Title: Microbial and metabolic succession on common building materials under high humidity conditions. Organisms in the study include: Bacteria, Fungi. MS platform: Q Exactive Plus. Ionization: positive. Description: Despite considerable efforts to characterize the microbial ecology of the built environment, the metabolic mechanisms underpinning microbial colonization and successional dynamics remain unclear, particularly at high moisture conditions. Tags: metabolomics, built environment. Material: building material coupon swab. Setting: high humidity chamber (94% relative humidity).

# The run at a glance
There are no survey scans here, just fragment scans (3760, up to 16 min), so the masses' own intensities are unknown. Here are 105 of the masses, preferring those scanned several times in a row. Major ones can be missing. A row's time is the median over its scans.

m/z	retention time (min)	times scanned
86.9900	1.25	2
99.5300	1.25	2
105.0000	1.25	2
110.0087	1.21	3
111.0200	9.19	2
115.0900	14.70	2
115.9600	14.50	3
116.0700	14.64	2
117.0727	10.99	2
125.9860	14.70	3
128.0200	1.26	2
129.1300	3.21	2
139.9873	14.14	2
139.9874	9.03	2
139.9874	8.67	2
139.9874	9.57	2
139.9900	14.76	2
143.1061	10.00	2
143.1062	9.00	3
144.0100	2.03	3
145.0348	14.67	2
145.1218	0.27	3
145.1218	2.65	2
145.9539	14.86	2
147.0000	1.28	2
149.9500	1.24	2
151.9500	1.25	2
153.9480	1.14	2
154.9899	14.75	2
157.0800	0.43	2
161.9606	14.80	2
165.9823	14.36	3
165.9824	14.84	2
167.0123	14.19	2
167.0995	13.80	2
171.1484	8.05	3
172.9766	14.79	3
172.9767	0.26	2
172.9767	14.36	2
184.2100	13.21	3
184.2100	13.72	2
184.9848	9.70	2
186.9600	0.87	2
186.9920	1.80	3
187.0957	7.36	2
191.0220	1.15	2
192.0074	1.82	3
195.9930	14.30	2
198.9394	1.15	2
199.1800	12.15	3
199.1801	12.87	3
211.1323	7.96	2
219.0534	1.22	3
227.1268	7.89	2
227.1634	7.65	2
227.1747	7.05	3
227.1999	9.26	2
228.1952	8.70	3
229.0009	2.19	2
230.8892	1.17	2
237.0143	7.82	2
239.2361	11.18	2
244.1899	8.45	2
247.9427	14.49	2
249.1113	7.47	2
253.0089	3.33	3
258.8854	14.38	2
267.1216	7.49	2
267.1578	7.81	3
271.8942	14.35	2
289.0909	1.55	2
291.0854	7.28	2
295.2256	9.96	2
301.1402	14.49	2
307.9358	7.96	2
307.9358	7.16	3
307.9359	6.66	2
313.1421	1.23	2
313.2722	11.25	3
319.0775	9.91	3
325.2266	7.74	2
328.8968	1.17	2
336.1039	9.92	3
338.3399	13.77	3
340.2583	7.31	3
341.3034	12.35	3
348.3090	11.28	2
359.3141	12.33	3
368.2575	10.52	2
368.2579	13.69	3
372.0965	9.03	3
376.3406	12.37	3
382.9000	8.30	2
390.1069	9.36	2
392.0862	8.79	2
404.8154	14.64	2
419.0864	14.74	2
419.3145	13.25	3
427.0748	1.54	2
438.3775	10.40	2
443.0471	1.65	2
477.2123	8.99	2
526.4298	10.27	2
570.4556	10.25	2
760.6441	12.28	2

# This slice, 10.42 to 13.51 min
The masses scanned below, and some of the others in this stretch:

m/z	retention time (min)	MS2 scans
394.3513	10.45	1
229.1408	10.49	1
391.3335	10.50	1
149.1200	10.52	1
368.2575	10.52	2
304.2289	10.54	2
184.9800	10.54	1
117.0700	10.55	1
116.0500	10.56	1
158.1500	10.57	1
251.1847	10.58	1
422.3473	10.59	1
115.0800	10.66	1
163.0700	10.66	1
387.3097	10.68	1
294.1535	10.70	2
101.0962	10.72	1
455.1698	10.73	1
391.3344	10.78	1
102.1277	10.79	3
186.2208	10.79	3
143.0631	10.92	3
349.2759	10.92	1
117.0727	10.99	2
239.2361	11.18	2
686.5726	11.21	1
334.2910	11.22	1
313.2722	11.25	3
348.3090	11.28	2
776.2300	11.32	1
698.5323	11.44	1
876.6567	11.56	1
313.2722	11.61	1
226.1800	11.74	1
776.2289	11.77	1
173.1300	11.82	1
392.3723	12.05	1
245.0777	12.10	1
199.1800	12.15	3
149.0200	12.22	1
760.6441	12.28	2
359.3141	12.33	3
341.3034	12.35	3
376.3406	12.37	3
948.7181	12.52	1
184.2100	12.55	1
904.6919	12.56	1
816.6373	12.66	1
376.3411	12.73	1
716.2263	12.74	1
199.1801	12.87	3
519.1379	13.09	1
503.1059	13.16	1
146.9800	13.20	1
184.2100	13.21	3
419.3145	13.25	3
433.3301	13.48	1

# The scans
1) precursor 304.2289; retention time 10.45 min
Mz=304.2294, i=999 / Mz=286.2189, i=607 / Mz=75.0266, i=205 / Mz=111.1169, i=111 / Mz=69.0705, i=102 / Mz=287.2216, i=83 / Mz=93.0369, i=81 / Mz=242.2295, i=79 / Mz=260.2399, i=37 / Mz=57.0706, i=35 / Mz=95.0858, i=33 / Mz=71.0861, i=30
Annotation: Losses from the precursor: H2O to 286.2189. Small ions: 111.1169 C8H15+, 95.0858 C7H11+, 69.0705 C5H9+, 57.0706 C4H9+. Candidate ion formulas, none certain: C16H34NO2S+, score 0.39. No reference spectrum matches.

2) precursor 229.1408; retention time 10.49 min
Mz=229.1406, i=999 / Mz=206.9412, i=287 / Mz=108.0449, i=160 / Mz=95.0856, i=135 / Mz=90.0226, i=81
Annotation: Ion formula probably C10H22NaO4+. This ion alone may not settle the call.

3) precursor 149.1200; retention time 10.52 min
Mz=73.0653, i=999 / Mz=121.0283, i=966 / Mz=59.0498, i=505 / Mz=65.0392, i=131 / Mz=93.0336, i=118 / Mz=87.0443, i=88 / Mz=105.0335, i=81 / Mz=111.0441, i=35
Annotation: No formula scored well. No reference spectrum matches.

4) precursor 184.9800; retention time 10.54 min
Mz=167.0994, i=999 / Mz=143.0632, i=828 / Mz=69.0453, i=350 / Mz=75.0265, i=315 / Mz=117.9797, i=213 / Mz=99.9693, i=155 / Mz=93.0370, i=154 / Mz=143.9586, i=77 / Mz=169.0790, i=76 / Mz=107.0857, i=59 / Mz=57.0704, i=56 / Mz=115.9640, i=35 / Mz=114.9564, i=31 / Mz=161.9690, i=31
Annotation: No formula scored well. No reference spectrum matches.

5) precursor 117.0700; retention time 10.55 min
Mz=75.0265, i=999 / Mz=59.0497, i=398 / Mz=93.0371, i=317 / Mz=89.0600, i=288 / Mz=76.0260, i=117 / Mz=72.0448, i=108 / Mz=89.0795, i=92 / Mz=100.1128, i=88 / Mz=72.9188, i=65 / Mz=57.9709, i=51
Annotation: No formula scored well. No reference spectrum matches.

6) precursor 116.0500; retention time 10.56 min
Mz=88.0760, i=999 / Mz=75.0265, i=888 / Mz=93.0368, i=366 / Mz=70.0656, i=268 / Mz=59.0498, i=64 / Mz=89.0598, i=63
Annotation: No formula scored well. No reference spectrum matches.

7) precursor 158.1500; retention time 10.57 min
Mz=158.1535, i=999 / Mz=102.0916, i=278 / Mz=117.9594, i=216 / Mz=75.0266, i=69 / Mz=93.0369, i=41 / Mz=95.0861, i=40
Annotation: No formula scored well. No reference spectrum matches.

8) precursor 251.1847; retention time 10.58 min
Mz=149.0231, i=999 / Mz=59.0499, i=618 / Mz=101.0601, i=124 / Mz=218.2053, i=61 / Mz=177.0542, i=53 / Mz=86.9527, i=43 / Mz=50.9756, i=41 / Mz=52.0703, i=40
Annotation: Small ions: 59.0499 C3H7O+. No formula scored well. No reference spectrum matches.

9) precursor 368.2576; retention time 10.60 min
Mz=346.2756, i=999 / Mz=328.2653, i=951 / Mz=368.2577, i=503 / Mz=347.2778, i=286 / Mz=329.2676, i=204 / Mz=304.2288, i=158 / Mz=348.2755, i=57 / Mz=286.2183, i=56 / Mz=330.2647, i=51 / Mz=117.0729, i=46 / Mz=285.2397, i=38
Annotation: Ion formula probably C24H34NO2+. This scan alone may not settle the call.

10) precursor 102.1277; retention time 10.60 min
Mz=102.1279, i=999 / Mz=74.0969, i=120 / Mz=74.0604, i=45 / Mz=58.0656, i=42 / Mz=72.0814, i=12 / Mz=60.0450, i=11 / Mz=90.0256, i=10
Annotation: Likely Triethylamine, CCN(CC)CC (C6H15N, [M+H]+). Class: Organonitrogen compounds.
Ranked candidates for C6H15N [M+H]+:
- Triethylamine, CCN(CC)CC, p=0.81
- not listed, p=0.19
Assigned peaks:
- 58.0656: C3H8N+
- 72.0814: C4H10N+
- 74.0969: C4H12N+
- 102.1279: C6H16N+ precursor

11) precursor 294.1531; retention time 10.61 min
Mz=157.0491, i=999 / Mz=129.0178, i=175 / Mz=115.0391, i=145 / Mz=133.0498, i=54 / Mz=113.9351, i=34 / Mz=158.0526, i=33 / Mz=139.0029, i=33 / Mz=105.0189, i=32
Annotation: Likely Triethyl citrate, CCOC(=O)CC(O)(CC(=O)OCC)C(=O)OCC (C12H20O7, [M+NH4]+). Class: Carboxylic acids and derivatives.
Ranked candidates for C12H20O7 [M+NH4]+:
- Triethyl citrate, CCOC(=O)CC(O)(CC(=O)OCC)C(=O)OCC, p=0.87
- not listed, p=0.13
Assigned peaks:
- 115.0391: C5H7O3+
- 129.0178: C5H5O4+
- 133.0498: C5H9O4+
- 157.0491: C7H9O4+

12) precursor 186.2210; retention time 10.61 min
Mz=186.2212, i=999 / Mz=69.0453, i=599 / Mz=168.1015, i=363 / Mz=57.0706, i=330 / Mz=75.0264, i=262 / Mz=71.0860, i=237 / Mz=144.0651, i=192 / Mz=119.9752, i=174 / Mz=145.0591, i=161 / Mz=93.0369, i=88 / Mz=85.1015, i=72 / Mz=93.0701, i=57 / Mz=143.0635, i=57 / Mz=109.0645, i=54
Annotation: Composition C12H28N+; not identified further. This scan alone may not settle the call.

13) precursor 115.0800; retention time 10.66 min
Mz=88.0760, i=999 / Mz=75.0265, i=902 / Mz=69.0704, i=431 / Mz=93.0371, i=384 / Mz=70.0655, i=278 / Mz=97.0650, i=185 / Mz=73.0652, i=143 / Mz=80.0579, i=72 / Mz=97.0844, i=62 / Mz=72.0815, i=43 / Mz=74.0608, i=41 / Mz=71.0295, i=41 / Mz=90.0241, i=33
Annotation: No formula scored well. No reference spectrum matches.

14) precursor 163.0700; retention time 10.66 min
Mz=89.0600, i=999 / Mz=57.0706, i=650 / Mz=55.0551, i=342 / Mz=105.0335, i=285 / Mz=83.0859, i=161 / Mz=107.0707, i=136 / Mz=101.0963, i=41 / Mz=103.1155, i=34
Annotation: Small ions: 107.0707 C4H11O3+, 89.0600 C4H9O2+. Commonly read as 89.0600 (polyethylene glycol unit), though other structures fit. Candidate ion formulas, none certain: C5H11N2O4+, score 0.34. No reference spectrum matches.

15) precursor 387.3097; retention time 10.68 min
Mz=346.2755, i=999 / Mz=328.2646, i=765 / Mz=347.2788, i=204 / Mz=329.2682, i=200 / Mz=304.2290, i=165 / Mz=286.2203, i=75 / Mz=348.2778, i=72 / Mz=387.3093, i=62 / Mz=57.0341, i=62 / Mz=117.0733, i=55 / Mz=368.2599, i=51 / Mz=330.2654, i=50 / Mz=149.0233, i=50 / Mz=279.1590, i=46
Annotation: Composition C22H43O5+; not identified further. This scan alone may not settle the call. Some main peaks are unassigned, so the spectrum may be mixed.

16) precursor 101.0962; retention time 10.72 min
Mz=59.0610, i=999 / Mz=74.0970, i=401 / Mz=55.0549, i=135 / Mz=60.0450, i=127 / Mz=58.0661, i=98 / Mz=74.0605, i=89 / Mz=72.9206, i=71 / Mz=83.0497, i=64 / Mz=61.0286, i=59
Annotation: Ion formula probably C6H13O+. Possibly formed in the source. Some main peaks are unassigned, so the spectrum may be mixed.

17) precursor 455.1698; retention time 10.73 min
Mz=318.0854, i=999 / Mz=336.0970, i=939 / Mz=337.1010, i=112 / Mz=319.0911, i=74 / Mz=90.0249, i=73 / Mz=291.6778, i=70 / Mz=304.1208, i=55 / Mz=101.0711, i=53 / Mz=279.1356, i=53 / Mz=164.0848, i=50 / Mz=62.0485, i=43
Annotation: Ion formula probably C26H23N4O4+.
Ranked candidates for C26H22N4O4 [M+H]+:
- CCOc1ccccc1NC(=O)c1cc2ccccc2c(N=Nc2ccc(C(N)=O)cc2)c1O, p=0.15
- not listed, p=0.85
Assigned peaks:
- 101.0711: C4H9N2O+
- 318.0854: C18H12N3O3+
- 336.0970: C18H14N3O4+

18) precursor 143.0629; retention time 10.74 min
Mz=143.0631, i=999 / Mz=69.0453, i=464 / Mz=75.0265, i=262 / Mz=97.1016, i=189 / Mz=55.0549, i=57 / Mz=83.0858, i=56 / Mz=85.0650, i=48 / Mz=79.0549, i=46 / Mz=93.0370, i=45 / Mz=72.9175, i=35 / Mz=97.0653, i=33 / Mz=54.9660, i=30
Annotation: Likely formula C6H10N2S ([M+H]+, ion C6H11N2S+). This scan alone may not settle the call.
Ranked candidates for C6H10N2S [M+H]+:
- 3-imidazol-1-ylpropane-1-thiol, SCCCn1ccnc1, p=0.30
- not listed, p=0.70
Assigned peaks:
- 55.0549: C4H7+
- 69.0453: C3H5N2+
- 75.0265: C3H7S+
- 79.0549: C6H7+
- 83.0858: C6H11+
- 143.0631: C6H11N2S+ precursor

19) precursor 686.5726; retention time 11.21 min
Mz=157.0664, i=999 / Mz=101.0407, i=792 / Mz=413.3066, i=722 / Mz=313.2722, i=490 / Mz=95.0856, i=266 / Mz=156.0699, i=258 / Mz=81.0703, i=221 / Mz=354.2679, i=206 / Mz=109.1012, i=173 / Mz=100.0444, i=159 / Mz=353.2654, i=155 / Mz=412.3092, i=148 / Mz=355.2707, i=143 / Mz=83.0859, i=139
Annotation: [M+NH4]+ of DG 16:0_24:6, C43H72O5 (rule-based lipid annotation).
Assigned peaks:
- 81.0703: C6H9+
- 83.0859: C6H11+
- 95.0856: C7H11+
- 109.1012: C8H13+
- 313.2722: C19H37O3+
- 413.3066: C27H41O3+

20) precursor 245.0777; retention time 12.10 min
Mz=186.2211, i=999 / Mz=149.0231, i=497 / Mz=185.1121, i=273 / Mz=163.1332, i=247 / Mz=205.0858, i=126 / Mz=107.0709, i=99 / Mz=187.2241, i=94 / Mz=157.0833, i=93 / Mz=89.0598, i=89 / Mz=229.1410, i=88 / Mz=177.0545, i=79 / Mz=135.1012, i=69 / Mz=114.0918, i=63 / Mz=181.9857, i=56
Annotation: Ion formula probably C12H14NaO4+. Some main peaks are unassigned, so the spectrum may be mixed.

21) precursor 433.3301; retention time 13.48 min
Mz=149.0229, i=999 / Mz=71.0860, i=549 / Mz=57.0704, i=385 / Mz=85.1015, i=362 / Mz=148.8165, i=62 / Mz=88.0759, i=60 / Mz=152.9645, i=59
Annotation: Likely formula C27H44O4 ([M+H]+, ion C27H45O4+). Class: Benzene and substituted derivatives.
Ranked candidates for C27H44O4 [M+H]+:
- CC(C)CCCCCCCOC(=O)c1ccccc1C(=O)OCCCCCCC(C)C, p=0.14
- 2-O-decyl 1-O-nonyl benzene-1,2-dicarboxylate, CCCCCCCCCCOC(=O)c1ccccc1C(=O)OCCCCCCCCC, p=0.09
- not listed, p=0.77
Assigned peaks:
- 57.0704: C4H9+
- 71.0860: C5H11+
- 85.1015: C6H13+
- 149.0229: C8H5O3+

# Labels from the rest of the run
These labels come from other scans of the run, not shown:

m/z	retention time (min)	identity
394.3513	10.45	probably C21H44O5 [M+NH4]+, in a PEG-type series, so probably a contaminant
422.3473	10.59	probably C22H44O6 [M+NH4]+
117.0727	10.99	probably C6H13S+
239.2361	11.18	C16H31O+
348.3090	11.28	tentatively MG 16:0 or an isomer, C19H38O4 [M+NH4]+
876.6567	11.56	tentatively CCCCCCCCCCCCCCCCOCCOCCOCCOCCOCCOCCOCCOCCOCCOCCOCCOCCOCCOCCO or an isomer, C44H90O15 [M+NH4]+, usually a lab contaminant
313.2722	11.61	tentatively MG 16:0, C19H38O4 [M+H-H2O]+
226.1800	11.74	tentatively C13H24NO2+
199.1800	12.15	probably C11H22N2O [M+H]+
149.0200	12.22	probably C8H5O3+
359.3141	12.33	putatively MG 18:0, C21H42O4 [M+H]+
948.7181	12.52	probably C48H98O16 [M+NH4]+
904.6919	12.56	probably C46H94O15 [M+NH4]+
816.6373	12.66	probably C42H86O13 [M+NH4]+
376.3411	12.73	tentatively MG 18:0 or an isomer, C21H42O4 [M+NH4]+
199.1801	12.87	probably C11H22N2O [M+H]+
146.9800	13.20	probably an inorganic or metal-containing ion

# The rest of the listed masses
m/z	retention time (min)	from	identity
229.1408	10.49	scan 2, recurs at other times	tentatively C10H22NaO4+ (perhaps background, or a peak's tail)
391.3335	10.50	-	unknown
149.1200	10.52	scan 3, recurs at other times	unknown (perhaps background, or a peak's tail)
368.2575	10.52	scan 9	tentatively C24H34NO2+
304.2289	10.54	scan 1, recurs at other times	unknown (perhaps background, or a peak's tail)
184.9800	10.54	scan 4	unknown
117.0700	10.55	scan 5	unknown
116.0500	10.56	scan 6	unknown
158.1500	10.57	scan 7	unknown
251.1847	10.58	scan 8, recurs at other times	unknown (perhaps background, or a peak's tail)
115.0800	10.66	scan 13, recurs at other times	unknown (perhaps background, or a peak's tail)
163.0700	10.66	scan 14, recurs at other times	unknown (perhaps background, or a peak's tail)
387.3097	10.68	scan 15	probably C22H43O5+ (the spectrum may be mixed)
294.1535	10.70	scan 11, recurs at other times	likely Triethyl citrate, C12H20O7 [M+NH4]+, usually a lab contaminant (perhaps background, or a peak's tail)
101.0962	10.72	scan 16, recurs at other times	tentatively C6H13O+ (the spectrum may be mixed) (perhaps background, or a peak's tail)
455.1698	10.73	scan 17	tentatively C26H23N4O4+
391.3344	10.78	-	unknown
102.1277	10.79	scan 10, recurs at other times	likely Triethylamine, C6H15N [M+H]+, usually a lab contaminant (perhaps background, or a peak's tail)
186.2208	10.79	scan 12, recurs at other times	probably C12H28N+ (perhaps background, or a peak's tail)
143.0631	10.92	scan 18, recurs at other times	probably C6H10N2S [M+H]+ (perhaps background, or a peak's tail)
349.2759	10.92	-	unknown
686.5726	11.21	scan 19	DG 16:0_24:6, C43H72O5 [M+NH4]+
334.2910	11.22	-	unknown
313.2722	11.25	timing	probably [M+H-H2O]+ of the molecule that gives 348.3090 (tentatively MG 16:0 or an isomer)
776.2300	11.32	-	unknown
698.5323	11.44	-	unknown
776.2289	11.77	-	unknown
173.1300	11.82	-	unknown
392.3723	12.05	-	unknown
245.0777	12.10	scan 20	tentatively C12H14NaO4+ (the spectrum may be mixed)
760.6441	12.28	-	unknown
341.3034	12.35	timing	probably [M+H-H2O]+ of the molecule that gives 359.3141 (putatively MG 18:0)
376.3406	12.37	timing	probably [M+NH4]+ of the molecule that gives 359.3141 (putatively MG 18:0)
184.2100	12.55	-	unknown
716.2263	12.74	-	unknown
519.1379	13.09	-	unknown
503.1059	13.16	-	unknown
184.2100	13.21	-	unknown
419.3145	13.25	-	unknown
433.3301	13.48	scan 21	probably C27H44O4 [M+H]+

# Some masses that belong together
- At 11.28 min, 2 masses probably come from one molecule, tentatively MG 16:0 or an isomer (C19H38O4): 348.3090 [M+NH4]+ and 313.2722 [M+H-H2O]+.
- At 12.33 min, 3 masses probably come from one molecule, putatively MG 18:0 (C21H42O4): 359.3141 [M+H]+, 376.3406 [M+NH4]+ and 341.3034 [M+H-H2O]+.